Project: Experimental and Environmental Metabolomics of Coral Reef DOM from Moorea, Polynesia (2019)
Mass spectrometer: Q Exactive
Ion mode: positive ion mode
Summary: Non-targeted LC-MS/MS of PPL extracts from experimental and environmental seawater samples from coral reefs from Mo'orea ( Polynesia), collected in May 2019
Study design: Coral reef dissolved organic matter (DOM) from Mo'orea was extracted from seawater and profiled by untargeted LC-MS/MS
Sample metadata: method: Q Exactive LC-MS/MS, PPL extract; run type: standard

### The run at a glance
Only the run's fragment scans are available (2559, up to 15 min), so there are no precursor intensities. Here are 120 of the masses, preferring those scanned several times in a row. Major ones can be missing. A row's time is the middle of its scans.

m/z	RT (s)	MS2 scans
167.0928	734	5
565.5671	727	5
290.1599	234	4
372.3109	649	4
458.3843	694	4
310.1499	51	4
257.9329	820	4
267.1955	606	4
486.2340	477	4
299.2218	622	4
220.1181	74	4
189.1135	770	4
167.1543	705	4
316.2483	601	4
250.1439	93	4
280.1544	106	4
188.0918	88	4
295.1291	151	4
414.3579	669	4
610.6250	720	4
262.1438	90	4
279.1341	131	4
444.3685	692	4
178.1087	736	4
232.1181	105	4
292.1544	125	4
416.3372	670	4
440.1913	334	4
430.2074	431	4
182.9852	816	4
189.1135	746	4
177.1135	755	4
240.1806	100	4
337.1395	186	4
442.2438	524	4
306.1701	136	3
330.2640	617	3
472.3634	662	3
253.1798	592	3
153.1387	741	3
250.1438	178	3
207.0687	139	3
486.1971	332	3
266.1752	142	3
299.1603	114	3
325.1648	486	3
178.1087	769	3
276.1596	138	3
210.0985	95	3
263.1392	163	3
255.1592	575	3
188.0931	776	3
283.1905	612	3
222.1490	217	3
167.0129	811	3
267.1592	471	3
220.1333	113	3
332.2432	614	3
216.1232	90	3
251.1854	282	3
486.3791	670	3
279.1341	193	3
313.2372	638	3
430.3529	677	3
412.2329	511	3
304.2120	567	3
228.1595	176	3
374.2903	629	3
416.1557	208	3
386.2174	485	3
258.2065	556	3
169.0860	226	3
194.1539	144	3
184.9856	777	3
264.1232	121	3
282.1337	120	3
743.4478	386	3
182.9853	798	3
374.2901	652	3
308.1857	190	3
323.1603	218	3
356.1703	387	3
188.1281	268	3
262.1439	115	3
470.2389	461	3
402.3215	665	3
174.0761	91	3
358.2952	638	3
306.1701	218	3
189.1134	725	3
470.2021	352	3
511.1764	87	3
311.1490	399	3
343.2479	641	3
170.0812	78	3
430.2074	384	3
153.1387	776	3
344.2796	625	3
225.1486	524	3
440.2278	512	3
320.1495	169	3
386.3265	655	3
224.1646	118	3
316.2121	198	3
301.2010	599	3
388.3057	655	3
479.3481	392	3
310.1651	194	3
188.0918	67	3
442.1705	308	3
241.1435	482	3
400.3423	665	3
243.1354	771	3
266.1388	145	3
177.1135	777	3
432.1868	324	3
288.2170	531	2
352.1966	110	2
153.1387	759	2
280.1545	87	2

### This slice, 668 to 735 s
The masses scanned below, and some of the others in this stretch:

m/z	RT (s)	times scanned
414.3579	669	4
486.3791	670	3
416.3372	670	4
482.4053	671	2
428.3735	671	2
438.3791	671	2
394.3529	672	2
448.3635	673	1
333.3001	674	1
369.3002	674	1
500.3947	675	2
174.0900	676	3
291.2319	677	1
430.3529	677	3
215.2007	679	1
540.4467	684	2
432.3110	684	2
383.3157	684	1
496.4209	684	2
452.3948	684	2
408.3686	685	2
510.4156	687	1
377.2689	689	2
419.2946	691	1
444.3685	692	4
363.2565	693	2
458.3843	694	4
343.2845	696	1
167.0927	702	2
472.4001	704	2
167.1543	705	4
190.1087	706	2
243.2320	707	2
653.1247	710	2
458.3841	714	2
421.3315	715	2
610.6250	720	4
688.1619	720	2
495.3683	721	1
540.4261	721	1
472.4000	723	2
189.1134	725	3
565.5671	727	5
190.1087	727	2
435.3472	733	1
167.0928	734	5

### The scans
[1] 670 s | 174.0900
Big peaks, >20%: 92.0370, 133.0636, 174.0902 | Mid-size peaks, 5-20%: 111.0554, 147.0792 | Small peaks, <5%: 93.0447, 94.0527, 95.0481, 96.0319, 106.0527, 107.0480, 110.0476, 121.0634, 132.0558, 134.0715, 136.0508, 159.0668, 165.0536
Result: Neutral losses: HCN to 147.0792. Low-mass fragments fit 134.0715 C7H8N3+, 132.0558 C7H6N3+.

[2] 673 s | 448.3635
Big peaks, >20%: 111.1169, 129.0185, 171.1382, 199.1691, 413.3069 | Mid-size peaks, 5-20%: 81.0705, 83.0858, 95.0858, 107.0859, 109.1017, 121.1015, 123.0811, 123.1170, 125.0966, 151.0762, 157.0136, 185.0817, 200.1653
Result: Tentative composition C24H50NO6+.
Annotated peaks:
- 81.0705 = C6H9+
- 83.0858 = C6H11+
- 95.0858 = C7H11+
- 107.0859 = C8H11+
- 109.1017 = C8H13+
- 111.1169 = C8H15+
- 121.1015 = C9H13+
- 123.0811 = C8H11O+
- 123.1170 = C9H15+
- 125.0966 = C8H13O+
- 129.0185 = C5H5O4+
- 151.0762 = C9H11O2+
- 171.1382 = C10H19O2+
- 185.0817 = C9H13O4+
- 199.1691 = C12H23O2+
- 200.1653 = C11H22NO2+

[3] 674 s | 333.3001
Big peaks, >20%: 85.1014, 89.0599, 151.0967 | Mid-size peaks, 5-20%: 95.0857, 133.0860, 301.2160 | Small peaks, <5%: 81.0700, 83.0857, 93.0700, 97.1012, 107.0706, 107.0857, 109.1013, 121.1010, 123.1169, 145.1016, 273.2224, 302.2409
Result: [M+H]+ of C19H40O4; a weak lead is 2-[2-(2-tridecoxyethoxy)ethoxy]ethanol, CCCCCCCCCCCCCOCCOCCOCCO or something close to it. Likely class: Organooxygen compounds.
Ranked candidates for C19H40O4 [M+H]+:
- 2-[2-(2-tridecoxyethoxy)ethoxy]ethanol, CCCCCCCCCCCCCOCCOCCOCCO (18%)
- other (82%)
Annotated peaks:
- 81.0700 = C6H9+
- 83.0857 = C6H11+
- 85.1014 = C6H13+
- 95.0857 = C7H11+
- 97.1012 = C7H13+
- 107.0706 = C4H11O3+
- 109.1013 = C8H13+
- 151.0967 = C6H15O4+

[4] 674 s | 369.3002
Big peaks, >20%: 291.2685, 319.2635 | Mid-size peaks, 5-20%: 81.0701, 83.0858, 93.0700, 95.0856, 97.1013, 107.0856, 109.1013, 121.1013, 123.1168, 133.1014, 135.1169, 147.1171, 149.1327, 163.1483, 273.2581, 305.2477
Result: Composition C22H41O4+; not identified further.
Annotated peaks:
- 81.0701 = C6H9+
- 83.0858 = C6H11+
- 93.0700 = C7H9+
- 95.0856 = C7H11+
- 97.1013 = C7H13+
- 107.0856 = C8H11+
- 109.1013 = C8H13+
- 121.1013 = C9H13+
- 123.1168 = C9H15+
- 133.1014 = C10H13+
- 135.1169 = C10H15+
- 147.1171 = C11H15+
- 149.1327 = C11H17+
- 163.1483 = C12H19+
- 273.2581 = C20H33+
- 291.2685 = C20H35O+ (C2H6O3 lost)
- 305.2477 = C20H33O2+
- 319.2635 = C21H35O2+

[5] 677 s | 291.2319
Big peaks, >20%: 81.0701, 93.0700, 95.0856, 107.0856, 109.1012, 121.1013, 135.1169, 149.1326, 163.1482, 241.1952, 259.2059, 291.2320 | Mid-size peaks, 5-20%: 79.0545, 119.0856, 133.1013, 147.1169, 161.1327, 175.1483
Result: Composition C19H31O2+; not identified further.
Annotated peaks:
- 79.0545 = C6H7+
- 81.0701 = C6H9+
- 93.0700 = C7H9+
- 95.0856 = C7H11+
- 107.0856 = C8H11+
- 109.1012 = C8H13+
- 119.0856 = C9H11+
- 121.1013 = C9H13+
- 133.1013 = C10H13+
- 135.1169 = C10H15+
- 147.1169 = C11H15+
- 149.1326 = C11H17+
- 161.1327 = C12H17+
- 163.1482 = C12H19+
- 175.1483 = C13H19+
- 241.1952 = C18H25+
- 259.2059 = C18H27O+ (CH4O lost)
- 291.2320 = C19H31O2+ (precursor)

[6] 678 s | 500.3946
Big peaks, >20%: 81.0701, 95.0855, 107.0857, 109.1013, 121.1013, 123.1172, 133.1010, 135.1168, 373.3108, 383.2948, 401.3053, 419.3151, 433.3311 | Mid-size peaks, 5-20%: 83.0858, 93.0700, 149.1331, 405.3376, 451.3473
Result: Likely formula C28H50O6 ([M+NH4]+, ion C28H54NO6+).
Annotated peaks:
- 81.0701 = C6H9+
- 83.0858 = C6H11+
- 93.0700 = C7H9+
- 95.0855 = C7H11+
- 107.0857 = C8H11+
- 109.1013 = C8H13+
- 121.1013 = C9H13+
- 123.1172 = C9H15+
- 133.1010 = C10H13+
- 135.1168 = C10H15+
- 149.1331 = C11H17+
- 373.3108 = C25H41O2+
- 383.2948 = C26H39O2+
- 401.3053 = C26H41O3+
- 405.3376 = C26H45O3+
- 419.3151 = C26H43O4+
- 433.3311 = C27H45O4+

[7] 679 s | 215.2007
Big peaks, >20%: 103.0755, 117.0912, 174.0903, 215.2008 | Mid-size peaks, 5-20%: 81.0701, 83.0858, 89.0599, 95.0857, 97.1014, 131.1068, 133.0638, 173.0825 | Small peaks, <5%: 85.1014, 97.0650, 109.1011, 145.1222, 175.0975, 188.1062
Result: Likely formula C13H26O2 ([M+H]+, ion C13H27O2+).
Annotated peaks:
- 81.0701 = C6H9+
- 83.0858 = C6H11+
- 85.1014 = C6H13+
- 95.0857 = C7H11+
- 97.0650 = C6H9O+
- 97.1014 = C7H13+
- 103.0755 = C5H11O2+
- 109.1011 = C8H13+
- 117.0912 = C6H13O2+ (C7H14 lost)
- 131.1068 = C7H15O2+ (C6H12 lost)
- 145.1222 = C8H17O2+ (C5H10 lost)
- 215.2008 = C13H27O2+ (precursor)

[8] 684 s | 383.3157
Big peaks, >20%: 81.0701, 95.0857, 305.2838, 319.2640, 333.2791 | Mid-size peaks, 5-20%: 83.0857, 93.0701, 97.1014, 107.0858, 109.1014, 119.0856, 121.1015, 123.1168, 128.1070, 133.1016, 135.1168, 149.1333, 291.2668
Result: Likely formula C23H42O4 ([M+H]+, ion C23H43O4+).
Annotated peaks:
- 81.0701 = C6H9+
- 83.0857 = C6H11+
- 93.0701 = C7H9+
- 95.0857 = C7H11+
- 97.1014 = C7H13+
- 107.0858 = C8H11+
- 109.1014 = C8H13+
- 119.0856 = C9H11+
- 121.1015 = C9H13+
- 123.1168 = C9H15+
- 133.1016 = C10H13+
- 135.1168 = C10H15+
- 149.1333 = C11H17+
- 305.2838 = C21H37O+ (C2H6O3 lost)
- 319.2640 = C21H35O2+
- 333.2791 = C22H37O2+

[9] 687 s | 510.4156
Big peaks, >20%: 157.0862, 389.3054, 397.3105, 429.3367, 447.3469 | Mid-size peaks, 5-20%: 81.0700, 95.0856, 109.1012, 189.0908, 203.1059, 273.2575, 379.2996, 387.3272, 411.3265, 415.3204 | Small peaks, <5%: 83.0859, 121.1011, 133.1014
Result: Likely formula C30H52O5 ([M+NH4]+, ion C30H56NO5+).
Annotated peaks:
- 81.0700 = C6H9+
- 83.0859 = C6H11+
- 95.0856 = C7H11+
- 109.1012 = C8H13+
- 121.1011 = C9H13+
- 133.1014 = C10H13+
- 157.0862 = C8H13O3+
- 189.0908 = C12H13O2+
- 203.1059 = C13H15O2+
- 273.2575 = C20H33+
- 379.2996 = C27H39O+
- 397.3105 = C27H41O2+
- 411.3265 = C28H43O2+
- 415.3204 = C27H43O3+
- 429.3367 = C28H45O3+
- 447.3469 = C28H47O4+

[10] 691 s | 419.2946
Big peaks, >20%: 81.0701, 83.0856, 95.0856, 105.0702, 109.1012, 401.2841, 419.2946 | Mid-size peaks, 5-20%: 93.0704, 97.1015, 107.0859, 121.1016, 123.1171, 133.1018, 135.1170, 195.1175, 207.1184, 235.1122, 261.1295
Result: Composition C29H39O2+; not identified further.
Annotated peaks:
- 81.0701 = C6H9+
- 83.0856 = C6H11+
- 93.0704 = C7H9+
- 95.0856 = C7H11+
- 97.1015 = C7H13+
- 105.0702 = C8H9+
- 107.0859 = C8H11+
- 109.1012 = C8H13+
- 121.1016 = C9H13+
- 123.1171 = C9H15+
- 133.1018 = C10H13+
- 135.1170 = C10H15+
- 195.1175 = C15H15+
- 235.1122 = C17H15O+
- 401.2841 = C29H37O+ (H2O lost)
- 419.2946 = C29H39O2+ (precursor)

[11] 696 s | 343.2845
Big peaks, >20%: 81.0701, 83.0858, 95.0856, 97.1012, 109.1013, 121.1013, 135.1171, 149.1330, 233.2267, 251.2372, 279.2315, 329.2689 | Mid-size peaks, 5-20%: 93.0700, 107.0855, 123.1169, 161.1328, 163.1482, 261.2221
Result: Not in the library, but it fragments like MG 18:2 offset by -12.0000 = -C. Likely C20H38O4, observed as [M+H]+. The formula is firmer than the structure.
Annotated peaks:
- 81.0701 = C6H9+
- 83.0858 = C6H11+
- 93.0700 = C7H9+
- 95.0856 = C7H11+
- 97.1012 = C7H13+
- 107.0855 = C8H11+
- 109.1013 = C8H13+
- 121.1013 = C9H13+
- 123.1169 = C9H15+
- 135.1171 = C10H15+
- 149.1330 = C11H17+
- 161.1328 = C12H17+
- 163.1482 = C12H19+
- 233.2267 = C17H29+
- 251.2372 = C17H31O+ (C3H8O3 lost)

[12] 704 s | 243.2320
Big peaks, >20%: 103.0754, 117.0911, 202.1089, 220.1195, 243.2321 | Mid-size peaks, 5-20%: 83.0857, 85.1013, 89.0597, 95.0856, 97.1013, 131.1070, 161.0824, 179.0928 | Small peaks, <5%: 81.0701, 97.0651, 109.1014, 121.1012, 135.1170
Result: Likely formula C15H30O2 ([M+H]+, ion C15H31O2+).
Ranked candidates for C15H30O2 [M+H]+:
- Methyl tetradecanoate, CCCCCCCCCCCCCC(=O)OC (13%)
- other (87%)
Annotated peaks:
- 81.0701 = C6H9+
- 83.0857 = C6H11+
- 85.1013 = C6H13+
- 95.0856 = C7H11+
- 97.0651 = C6H9O+
- 97.1013 = C7H13+
- 103.0754 = C5H11O2+
- 109.1014 = C8H13+
- 117.0911 = C6H13O2+
- 121.1012 = C9H13+
- 131.1070 = C7H15O2+
- 243.2321 = C15H31O2+ (precursor)

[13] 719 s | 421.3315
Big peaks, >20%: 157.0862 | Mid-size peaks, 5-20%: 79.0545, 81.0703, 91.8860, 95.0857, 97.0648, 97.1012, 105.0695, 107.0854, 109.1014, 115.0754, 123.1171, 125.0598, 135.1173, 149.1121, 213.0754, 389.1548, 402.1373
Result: Composition C26H45O4+; not identified further.
Annotated peaks:
- 79.0545 = C6H7+
- 81.0703 = C6H9+
- 95.0857 = C7H11+
- 97.0648 = C6H9O+
- 97.1012 = C7H13+
- 105.0695 = C8H9+
- 107.0854 = C8H11+
- 109.1014 = C8H13+
- 115.0754 = C6H11O2+
- 123.1171 = C9H15+
- 125.0598 = C7H9O2+
- 135.1173 = C10H15+
- 157.0862 = C8H13O3+

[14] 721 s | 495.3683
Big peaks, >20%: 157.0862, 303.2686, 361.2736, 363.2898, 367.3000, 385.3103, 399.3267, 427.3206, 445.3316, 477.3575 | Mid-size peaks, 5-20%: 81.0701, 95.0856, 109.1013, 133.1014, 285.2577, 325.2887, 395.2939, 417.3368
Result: Composition C29H51O6+; not identified further.
Annotated peaks:
- 81.0701 = C6H9+
- 95.0856 = C7H11+
- 109.1013 = C8H13+
- 133.1014 = C10H13+
- 157.0862 = C8H13O3+
- 285.2577 = C21H33+
- 303.2686 = C21H35O+
- 361.2736 = C23H37O3+
- 363.2898 = C23H39O3+
- 367.3000 = C26H39O+
- 385.3103 = C26H41O2+
- 395.2939 = C27H39O2+
- 399.3267 = C27H43O2+
- 417.3368 = C27H45O3+ (C2H6O3 lost)
- 427.3206 = C28H43O3+
- 445.3316 = C28H45O4+
- 477.3575 = C29H49O5+ (H2O lost)

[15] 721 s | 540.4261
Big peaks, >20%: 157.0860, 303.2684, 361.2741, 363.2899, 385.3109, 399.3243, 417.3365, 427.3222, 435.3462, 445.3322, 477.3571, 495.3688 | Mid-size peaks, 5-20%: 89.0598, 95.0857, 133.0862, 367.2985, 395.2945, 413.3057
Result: Likely formula C31H54O6 ([M+NH4]+, ion C31H58NO6+).
Annotated peaks:
- 95.0857 = C7H11+
- 157.0860 = C8H13O3+
- 303.2684 = C21H35O+
- 363.2899 = C23H39O3+
- 427.3222 = C28H43O3+
- 435.3462 = C27H47O4+
- 445.3322 = C28H45O4+
- 477.3571 = C29H49O5+
- 495.3688 = C29H51O6+ (C2H7N lost)

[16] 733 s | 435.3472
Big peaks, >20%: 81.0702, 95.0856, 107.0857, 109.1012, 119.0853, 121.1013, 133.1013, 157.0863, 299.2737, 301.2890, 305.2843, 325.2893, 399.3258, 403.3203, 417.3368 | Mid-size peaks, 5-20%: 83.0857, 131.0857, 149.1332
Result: Composition C27H47O4+; not identified further.
Annotated peaks:
- 81.0702 = C6H9+
- 83.0857 = C6H11+
- 95.0856 = C7H11+
- 107.0857 = C8H11+
- 109.1012 = C8H13+
- 119.0853 = C9H11+
- 121.1013 = C9H13+
- 131.0857 = C10H11+
- 133.1013 = C10H13+
- 149.1332 = C11H17+
- 157.0863 = C8H13O3+
- 299.2737 = C22H35+
- 301.2890 = C22H37+
- 305.2843 = C21H37O+
- 325.2893 = C24H37+
- 399.3258 = C27H43O2+ (2 H2O lost)
- 403.3203 = C26H43O3+ (CH4O lost)
- 417.3368 = C27H45O3+ (H2O lost)

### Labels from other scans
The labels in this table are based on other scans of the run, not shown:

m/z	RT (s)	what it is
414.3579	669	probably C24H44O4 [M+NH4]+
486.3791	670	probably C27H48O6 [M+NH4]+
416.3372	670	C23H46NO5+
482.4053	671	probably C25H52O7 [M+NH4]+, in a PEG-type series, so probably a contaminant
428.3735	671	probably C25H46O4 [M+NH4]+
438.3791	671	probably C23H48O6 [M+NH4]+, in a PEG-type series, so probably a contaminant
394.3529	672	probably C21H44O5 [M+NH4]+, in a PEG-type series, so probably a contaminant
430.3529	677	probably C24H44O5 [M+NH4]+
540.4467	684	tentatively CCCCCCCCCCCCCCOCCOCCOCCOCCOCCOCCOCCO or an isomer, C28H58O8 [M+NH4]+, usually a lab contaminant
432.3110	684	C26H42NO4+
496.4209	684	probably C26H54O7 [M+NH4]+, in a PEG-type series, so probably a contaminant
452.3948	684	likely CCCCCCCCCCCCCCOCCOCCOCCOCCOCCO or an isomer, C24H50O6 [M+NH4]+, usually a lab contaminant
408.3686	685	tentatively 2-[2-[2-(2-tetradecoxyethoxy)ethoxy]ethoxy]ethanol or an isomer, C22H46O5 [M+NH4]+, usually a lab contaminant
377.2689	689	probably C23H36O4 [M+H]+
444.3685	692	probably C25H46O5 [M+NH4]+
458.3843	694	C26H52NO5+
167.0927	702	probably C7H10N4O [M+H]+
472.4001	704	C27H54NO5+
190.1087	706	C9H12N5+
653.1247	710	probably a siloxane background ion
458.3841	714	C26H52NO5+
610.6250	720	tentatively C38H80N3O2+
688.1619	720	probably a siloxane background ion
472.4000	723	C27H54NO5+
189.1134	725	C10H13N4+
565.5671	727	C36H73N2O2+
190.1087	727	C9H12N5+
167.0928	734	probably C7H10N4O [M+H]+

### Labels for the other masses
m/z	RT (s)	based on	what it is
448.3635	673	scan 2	tentatively C24H50NO6+
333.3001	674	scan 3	tentatively 2-[2-(2-tridecoxyethoxy)ethoxy]ethanol or an isomer, C19H40O4 [M+H]+, usually a lab contaminant
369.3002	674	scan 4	C22H41O4+
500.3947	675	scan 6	probably C28H50O6 [M+NH4]+
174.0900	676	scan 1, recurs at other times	unassigned (perhaps background, or a peak's tail)
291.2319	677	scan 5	C19H31O2+
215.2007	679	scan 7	probably C13H26O2 [M+H]+
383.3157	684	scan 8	probably C23H42O4 [M+H]+
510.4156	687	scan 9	probably C30H52O5 [M+NH4]+
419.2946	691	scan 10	C29H39O2+
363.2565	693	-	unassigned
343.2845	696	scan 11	probably C20H38O4 [M+H]+
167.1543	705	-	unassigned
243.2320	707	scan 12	probably C15H30O2 [M+H]+
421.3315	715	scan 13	C26H45O4+
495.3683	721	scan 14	C29H51O6+
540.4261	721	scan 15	probably C31H54O6 [M+NH4]+
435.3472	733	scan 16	C27H47O4+